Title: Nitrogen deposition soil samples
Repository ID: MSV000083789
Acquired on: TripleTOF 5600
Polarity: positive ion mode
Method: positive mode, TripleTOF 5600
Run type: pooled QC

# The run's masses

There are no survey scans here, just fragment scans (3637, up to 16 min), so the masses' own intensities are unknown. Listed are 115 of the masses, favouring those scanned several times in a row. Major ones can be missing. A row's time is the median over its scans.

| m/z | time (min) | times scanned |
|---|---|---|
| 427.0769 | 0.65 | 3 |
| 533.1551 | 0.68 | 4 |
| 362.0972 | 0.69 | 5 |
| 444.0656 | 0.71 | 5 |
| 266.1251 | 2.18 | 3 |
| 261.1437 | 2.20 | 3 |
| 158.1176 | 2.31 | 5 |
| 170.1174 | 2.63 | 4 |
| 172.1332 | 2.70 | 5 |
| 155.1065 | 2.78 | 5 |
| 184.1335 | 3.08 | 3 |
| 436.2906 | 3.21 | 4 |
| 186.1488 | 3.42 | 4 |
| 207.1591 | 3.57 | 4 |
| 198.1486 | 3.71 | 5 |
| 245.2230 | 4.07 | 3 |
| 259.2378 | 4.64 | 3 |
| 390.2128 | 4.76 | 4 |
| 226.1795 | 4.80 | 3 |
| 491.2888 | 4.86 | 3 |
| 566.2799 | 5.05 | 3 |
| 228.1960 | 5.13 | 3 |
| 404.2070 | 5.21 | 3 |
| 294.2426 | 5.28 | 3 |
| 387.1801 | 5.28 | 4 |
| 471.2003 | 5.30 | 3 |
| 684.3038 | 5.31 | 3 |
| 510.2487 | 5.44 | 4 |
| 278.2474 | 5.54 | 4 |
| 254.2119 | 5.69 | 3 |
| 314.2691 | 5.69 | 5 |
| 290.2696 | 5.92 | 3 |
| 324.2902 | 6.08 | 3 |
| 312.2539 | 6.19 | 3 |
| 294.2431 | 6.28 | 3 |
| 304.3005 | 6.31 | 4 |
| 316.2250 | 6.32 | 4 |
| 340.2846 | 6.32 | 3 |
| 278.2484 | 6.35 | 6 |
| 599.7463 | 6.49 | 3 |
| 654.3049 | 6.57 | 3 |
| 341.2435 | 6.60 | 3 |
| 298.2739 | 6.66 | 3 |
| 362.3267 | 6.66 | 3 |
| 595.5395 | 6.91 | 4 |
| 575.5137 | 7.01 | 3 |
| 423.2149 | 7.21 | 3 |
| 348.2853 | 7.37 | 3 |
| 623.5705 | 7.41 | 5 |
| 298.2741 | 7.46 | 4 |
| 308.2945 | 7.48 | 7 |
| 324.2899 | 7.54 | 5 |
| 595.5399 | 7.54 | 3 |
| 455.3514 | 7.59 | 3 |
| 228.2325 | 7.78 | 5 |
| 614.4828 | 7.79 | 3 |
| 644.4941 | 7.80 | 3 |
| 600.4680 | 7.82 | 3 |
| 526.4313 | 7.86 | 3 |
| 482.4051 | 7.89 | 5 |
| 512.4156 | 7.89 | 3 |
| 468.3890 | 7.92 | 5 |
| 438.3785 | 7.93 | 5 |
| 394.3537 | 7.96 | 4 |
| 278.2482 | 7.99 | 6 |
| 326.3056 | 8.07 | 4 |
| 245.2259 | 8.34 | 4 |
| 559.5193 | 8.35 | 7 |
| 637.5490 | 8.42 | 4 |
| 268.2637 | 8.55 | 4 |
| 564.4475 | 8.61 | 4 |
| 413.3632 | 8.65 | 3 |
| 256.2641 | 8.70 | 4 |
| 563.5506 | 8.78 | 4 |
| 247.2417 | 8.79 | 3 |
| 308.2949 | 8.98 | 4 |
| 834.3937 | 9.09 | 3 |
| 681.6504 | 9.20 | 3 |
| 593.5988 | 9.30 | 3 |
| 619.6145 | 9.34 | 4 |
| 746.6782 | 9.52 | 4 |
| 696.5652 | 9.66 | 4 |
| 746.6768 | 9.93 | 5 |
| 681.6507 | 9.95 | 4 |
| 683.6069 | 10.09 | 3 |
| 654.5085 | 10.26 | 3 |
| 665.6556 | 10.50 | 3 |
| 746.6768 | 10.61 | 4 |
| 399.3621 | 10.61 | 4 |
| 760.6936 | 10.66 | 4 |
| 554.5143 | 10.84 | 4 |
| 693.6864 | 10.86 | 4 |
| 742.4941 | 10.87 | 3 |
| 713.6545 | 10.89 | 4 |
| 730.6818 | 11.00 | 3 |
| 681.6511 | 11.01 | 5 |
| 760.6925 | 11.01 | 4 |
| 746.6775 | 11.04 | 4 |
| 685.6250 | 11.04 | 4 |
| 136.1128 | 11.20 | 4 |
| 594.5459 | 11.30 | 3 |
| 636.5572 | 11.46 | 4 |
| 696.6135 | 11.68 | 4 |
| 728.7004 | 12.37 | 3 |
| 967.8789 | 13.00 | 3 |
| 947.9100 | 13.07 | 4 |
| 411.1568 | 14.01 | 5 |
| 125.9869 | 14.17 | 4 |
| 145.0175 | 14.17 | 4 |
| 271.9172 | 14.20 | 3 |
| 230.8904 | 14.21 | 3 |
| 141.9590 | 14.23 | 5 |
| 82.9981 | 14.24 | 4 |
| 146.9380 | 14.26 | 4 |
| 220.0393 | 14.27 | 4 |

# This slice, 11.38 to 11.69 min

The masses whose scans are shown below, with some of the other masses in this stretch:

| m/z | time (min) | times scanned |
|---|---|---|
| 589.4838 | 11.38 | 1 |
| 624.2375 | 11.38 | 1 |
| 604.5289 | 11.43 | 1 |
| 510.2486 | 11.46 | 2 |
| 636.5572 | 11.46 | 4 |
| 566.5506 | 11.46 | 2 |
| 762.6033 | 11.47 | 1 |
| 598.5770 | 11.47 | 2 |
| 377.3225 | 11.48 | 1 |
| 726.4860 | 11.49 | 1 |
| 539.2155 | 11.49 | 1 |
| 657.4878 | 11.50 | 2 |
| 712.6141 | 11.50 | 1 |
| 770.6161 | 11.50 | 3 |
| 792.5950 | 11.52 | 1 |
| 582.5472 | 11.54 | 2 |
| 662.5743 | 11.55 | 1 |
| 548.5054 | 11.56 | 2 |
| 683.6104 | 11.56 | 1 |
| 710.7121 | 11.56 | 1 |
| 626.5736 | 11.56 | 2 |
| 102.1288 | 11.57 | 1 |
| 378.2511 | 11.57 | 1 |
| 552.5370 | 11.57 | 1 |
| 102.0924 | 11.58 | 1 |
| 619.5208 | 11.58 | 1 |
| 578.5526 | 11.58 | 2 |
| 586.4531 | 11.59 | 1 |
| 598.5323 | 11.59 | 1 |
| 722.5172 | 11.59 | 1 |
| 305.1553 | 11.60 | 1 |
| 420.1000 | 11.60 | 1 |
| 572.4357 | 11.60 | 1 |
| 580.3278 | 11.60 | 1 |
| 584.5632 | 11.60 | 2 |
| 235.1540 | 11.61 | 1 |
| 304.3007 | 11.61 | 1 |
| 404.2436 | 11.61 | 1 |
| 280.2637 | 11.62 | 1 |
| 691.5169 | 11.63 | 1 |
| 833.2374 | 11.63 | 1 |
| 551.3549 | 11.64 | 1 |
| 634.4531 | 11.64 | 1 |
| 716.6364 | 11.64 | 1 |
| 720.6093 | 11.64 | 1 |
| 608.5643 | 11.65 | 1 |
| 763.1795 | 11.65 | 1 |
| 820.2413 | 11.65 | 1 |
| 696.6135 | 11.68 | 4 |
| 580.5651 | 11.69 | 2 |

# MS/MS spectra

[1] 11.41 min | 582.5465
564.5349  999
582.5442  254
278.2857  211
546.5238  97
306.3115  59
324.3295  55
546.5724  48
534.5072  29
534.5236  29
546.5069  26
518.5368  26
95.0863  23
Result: Ion formula C36H72NO4+; adduct and structure open. Estimated probability 1.00.
Assigned peaks:
- 582.5442: C36H72NO4+ (precursor)
- 564.5349: C36H70NO3+ (H2O lost)
- 546.5238: C36H68NO2+ (2 H2O lost)
- 278.2857: C19H36N+

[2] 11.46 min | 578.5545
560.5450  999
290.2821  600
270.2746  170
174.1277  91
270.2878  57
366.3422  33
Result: C37H72NO3+; most likely C37H71NO3 as [M+H]+. No structure assigned. This scan alone may not settle the call. Estimated probability 0.72.
Assigned peaks:
- 560.5450: C37H70NO2+ (H2O lost)
- 174.1277: C12H16N+

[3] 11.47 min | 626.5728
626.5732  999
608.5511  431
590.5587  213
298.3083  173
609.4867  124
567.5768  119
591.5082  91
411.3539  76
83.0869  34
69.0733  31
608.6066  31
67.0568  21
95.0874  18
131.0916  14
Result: Tentative composition C38H76NO5+.

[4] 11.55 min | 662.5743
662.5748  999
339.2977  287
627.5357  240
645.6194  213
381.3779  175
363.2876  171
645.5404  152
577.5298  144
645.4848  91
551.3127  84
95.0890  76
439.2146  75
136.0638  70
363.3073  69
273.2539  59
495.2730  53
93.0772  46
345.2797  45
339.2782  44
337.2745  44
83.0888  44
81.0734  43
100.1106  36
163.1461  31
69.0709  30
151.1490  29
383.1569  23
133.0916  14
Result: Tentative composition C41H76NO5+.

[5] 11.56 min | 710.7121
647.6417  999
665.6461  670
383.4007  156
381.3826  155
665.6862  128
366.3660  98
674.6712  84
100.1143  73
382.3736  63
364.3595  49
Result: Formula candidates: C49H92NO+, score 0.13.

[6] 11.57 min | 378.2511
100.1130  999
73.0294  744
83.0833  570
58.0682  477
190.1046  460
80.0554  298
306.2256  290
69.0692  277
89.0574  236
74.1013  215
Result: By mass alone: 100.1130 C6H14N+, 73.0294 C3H5O2+, 69.0692 C5H9+.

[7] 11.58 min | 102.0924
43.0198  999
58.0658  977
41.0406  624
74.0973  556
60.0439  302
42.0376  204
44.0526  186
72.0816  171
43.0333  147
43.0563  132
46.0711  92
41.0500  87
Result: Ion formula C5H12NO+; adduct and structure open.

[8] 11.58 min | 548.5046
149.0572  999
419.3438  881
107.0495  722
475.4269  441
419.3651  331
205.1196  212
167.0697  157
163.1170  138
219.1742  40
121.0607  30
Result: Ion formula C35H66NO3+; adduct and structure open. This scan alone may not settle the call. Much of the strong signal is not assigned to this ion.

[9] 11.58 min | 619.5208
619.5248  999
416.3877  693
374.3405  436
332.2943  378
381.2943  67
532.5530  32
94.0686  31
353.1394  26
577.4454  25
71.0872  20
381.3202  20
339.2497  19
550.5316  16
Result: C41H67N2O2+; most likely C41H66N2O2 as [M+H]+. No structure assigned. Estimated probability 0.91. Class: Benzene and substituted derivatives.
Assigned peaks:
- 619.5248: C41H67N2O2+ (precursor)
- 416.3877: C28H50NO+
- 374.3405: C25H44NO+
- 332.2943: C22H38NO+
Ranked candidates for C41H66N2O2 [M+H]+:
- CCCCCCCCCCCCCCCC(=O)N(C(=O)Nc1c(C(C)C)cccc1C(C)C)c1c(C(C)C)cccc1C(C)C (in silico) 16%
- none of these 84%

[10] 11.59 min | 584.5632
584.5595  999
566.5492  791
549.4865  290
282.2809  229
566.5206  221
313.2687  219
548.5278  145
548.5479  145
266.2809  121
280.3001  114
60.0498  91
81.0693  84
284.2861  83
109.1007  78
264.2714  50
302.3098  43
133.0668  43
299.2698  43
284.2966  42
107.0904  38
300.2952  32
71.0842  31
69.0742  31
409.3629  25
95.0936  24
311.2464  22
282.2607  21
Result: C36H74NO4+; most likely C36H73NO4 as [M+H]+. No structure assigned.

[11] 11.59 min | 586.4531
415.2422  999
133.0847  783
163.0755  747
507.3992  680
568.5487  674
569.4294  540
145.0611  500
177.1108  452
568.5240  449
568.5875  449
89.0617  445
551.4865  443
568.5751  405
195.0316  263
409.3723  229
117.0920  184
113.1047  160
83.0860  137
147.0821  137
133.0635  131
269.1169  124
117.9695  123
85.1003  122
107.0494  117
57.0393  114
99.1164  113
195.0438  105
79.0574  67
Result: Tentative composition C29H64NO10+.

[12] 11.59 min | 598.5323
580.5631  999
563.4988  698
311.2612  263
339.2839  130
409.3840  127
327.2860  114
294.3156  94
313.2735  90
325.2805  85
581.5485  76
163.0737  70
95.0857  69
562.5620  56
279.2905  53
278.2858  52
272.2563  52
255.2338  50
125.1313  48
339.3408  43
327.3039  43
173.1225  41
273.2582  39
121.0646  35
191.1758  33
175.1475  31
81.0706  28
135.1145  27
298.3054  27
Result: Mass differences fit H2O + NH3 to 563.4988. By mass alone: 95.0857 C7H11+.

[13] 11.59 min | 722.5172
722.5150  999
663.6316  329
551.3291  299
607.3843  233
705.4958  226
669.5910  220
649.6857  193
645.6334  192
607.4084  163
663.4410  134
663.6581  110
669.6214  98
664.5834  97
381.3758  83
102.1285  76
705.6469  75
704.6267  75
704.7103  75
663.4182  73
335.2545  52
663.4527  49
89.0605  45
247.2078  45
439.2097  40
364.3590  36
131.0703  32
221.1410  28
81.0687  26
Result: Mass differences fit C3H9N to 663.4410. By mass alone: 102.1285 C6H16N+, 89.0605 C4H9O2+.

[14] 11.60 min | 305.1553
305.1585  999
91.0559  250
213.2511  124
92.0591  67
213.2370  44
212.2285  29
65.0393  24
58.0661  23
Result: By mass alone: 65.0393 C5H5+, 58.0661 C3H8N+.

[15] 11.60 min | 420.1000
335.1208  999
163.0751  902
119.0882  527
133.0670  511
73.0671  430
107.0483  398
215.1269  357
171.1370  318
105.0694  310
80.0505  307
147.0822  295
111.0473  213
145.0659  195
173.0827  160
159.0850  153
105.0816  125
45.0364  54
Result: Tentative composition C19H16F6NO3+. Estimated probability 0.54.
Assigned peaks:
- 173.0827: C11H11NO+•
- 163.0751: C10H11O2+
- 147.0822: C7H12FO2+
- 133.0670: C6H10FO2+
- 111.0473: C6H6FN+•
- 107.0483: C7H7O+
- 105.0694: C8H9+
Ranked candidates for C19H15F6NO3 [M+H]+:
- COc1ccc(C(C)=O)cc1CC(=O)Nc1cc(C(F)(F)F)cc(C(F)(F)F)c1 21%
- none of these 79%

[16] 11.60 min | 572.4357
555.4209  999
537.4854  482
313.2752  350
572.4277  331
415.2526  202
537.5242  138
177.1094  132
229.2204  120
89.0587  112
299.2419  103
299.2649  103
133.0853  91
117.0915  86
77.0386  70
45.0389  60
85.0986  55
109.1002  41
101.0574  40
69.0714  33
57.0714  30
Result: Tentative composition C28H62NO10+. This spectrum alone may not be enough to confirm it. Much of the strong signal is not assigned to this ion.

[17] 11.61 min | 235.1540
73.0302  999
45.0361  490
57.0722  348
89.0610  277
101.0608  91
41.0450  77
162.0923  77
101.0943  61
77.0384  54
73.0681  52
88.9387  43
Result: By mass alone: 101.0608 C5H9O2+, 89.0610 C4H9O2+.

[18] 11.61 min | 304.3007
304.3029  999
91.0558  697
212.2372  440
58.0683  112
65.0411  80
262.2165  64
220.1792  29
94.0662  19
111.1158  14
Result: Tentative composition C21H38N+. This spectrum alone may not be enough to confirm it.

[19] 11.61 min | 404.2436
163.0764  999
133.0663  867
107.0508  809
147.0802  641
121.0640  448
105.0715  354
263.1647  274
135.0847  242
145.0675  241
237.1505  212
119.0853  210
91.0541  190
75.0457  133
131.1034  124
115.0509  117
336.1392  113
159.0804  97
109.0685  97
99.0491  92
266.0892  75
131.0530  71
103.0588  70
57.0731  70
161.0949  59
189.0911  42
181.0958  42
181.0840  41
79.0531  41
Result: By mass alone: 119.0853 C9H11+, 91.0541 C7H7+.

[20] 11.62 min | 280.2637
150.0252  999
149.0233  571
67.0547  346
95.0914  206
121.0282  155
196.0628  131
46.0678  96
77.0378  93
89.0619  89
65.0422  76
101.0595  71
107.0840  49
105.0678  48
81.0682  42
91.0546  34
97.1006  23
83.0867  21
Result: Tentative composition C18H34NO+. Much of the strong signal is not assigned to this ion.

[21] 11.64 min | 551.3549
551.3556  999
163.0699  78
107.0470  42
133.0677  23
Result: Tentative composition C29H52NaO8+. This ion alone may not settle the call.

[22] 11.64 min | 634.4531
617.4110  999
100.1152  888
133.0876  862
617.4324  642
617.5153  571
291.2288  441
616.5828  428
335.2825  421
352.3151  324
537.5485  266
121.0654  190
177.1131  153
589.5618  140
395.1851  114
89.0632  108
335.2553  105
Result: Ion formula C33H64NO10+; adduct and structure open.

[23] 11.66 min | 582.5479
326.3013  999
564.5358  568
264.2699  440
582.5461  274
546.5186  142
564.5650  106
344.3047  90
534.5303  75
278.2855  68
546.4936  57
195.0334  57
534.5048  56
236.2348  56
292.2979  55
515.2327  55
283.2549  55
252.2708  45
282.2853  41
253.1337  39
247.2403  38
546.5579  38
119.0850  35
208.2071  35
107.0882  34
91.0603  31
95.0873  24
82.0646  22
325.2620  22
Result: Ion formula C36H72NO4+; adduct and structure open.

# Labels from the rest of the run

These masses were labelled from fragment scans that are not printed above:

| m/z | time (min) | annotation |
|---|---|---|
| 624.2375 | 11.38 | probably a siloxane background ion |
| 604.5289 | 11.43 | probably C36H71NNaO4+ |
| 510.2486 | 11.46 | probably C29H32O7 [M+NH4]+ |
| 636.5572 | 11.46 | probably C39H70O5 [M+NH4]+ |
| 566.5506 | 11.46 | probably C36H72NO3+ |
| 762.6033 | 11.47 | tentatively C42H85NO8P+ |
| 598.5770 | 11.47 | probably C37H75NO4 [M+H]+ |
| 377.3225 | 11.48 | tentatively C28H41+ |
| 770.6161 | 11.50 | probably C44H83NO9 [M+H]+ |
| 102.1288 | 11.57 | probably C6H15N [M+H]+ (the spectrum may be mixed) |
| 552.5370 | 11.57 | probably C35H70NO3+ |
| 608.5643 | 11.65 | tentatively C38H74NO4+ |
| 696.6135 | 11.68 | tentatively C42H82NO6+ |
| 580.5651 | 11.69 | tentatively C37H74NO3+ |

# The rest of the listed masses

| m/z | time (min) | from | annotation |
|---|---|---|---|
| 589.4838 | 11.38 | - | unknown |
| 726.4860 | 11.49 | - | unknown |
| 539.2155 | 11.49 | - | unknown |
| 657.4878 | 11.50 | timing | probably [M+K]+ of the molecule that gives 636.5572 (C39H70O5) |
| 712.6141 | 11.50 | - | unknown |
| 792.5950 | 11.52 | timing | probably [M+Na]+ of the molecule that gives 770.6161 (C44H83NO9) |
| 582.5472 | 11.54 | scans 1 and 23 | C36H72NO4+ |
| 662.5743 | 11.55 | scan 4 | tentatively C41H76NO5+ |
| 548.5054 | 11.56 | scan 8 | probably C35H66NO3+ (the spectrum may be mixed) |
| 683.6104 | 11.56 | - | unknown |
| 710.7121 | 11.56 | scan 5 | unknown |
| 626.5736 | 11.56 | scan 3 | tentatively C38H76NO5+ |
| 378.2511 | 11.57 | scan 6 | unknown |
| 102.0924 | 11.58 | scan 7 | probably C5H12NO+ |
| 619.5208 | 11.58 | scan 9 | probably C41H66N2O2 [M+H]+ |
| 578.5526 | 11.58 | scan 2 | probably C37H71NO3 [M+H]+ |
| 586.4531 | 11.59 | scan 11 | tentatively C29H64NO10+ |
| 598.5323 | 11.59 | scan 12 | unknown |
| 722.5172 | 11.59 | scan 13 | unknown |
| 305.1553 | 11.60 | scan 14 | unknown |
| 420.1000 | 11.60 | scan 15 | tentatively C19H16F6NO3+ |
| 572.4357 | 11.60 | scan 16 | tentatively C28H62NO10+ (the spectrum may be mixed) |
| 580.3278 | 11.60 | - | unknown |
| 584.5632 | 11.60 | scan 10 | probably C36H73NO4 [M+H]+ |
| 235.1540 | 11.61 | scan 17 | unknown |
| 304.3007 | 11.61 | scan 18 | tentatively C21H38N+ |
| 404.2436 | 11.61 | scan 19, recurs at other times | unknown (perhaps background, or a peak's tail) |
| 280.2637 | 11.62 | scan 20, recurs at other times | tentatively C18H34NO+ (the spectrum may be mixed) (perhaps background, or a peak's tail) |
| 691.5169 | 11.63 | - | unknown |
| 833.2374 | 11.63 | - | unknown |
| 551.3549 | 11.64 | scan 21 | tentatively C29H52NaO8+ |
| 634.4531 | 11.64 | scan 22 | probably C33H64NO10+ |
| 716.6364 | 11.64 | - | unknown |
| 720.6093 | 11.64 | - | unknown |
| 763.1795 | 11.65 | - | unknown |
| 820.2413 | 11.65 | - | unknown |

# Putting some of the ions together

- At 11.46 min, 2 masses probably come from one molecule, C39H70O5: 636.5572 [M+NH4]+ and 657.4878 [M+K]+.
- At 11.50 min, 2 masses probably come from one molecule, C44H83NO9: 770.6161 [M+H]+ and 792.5950 [M+Na]+.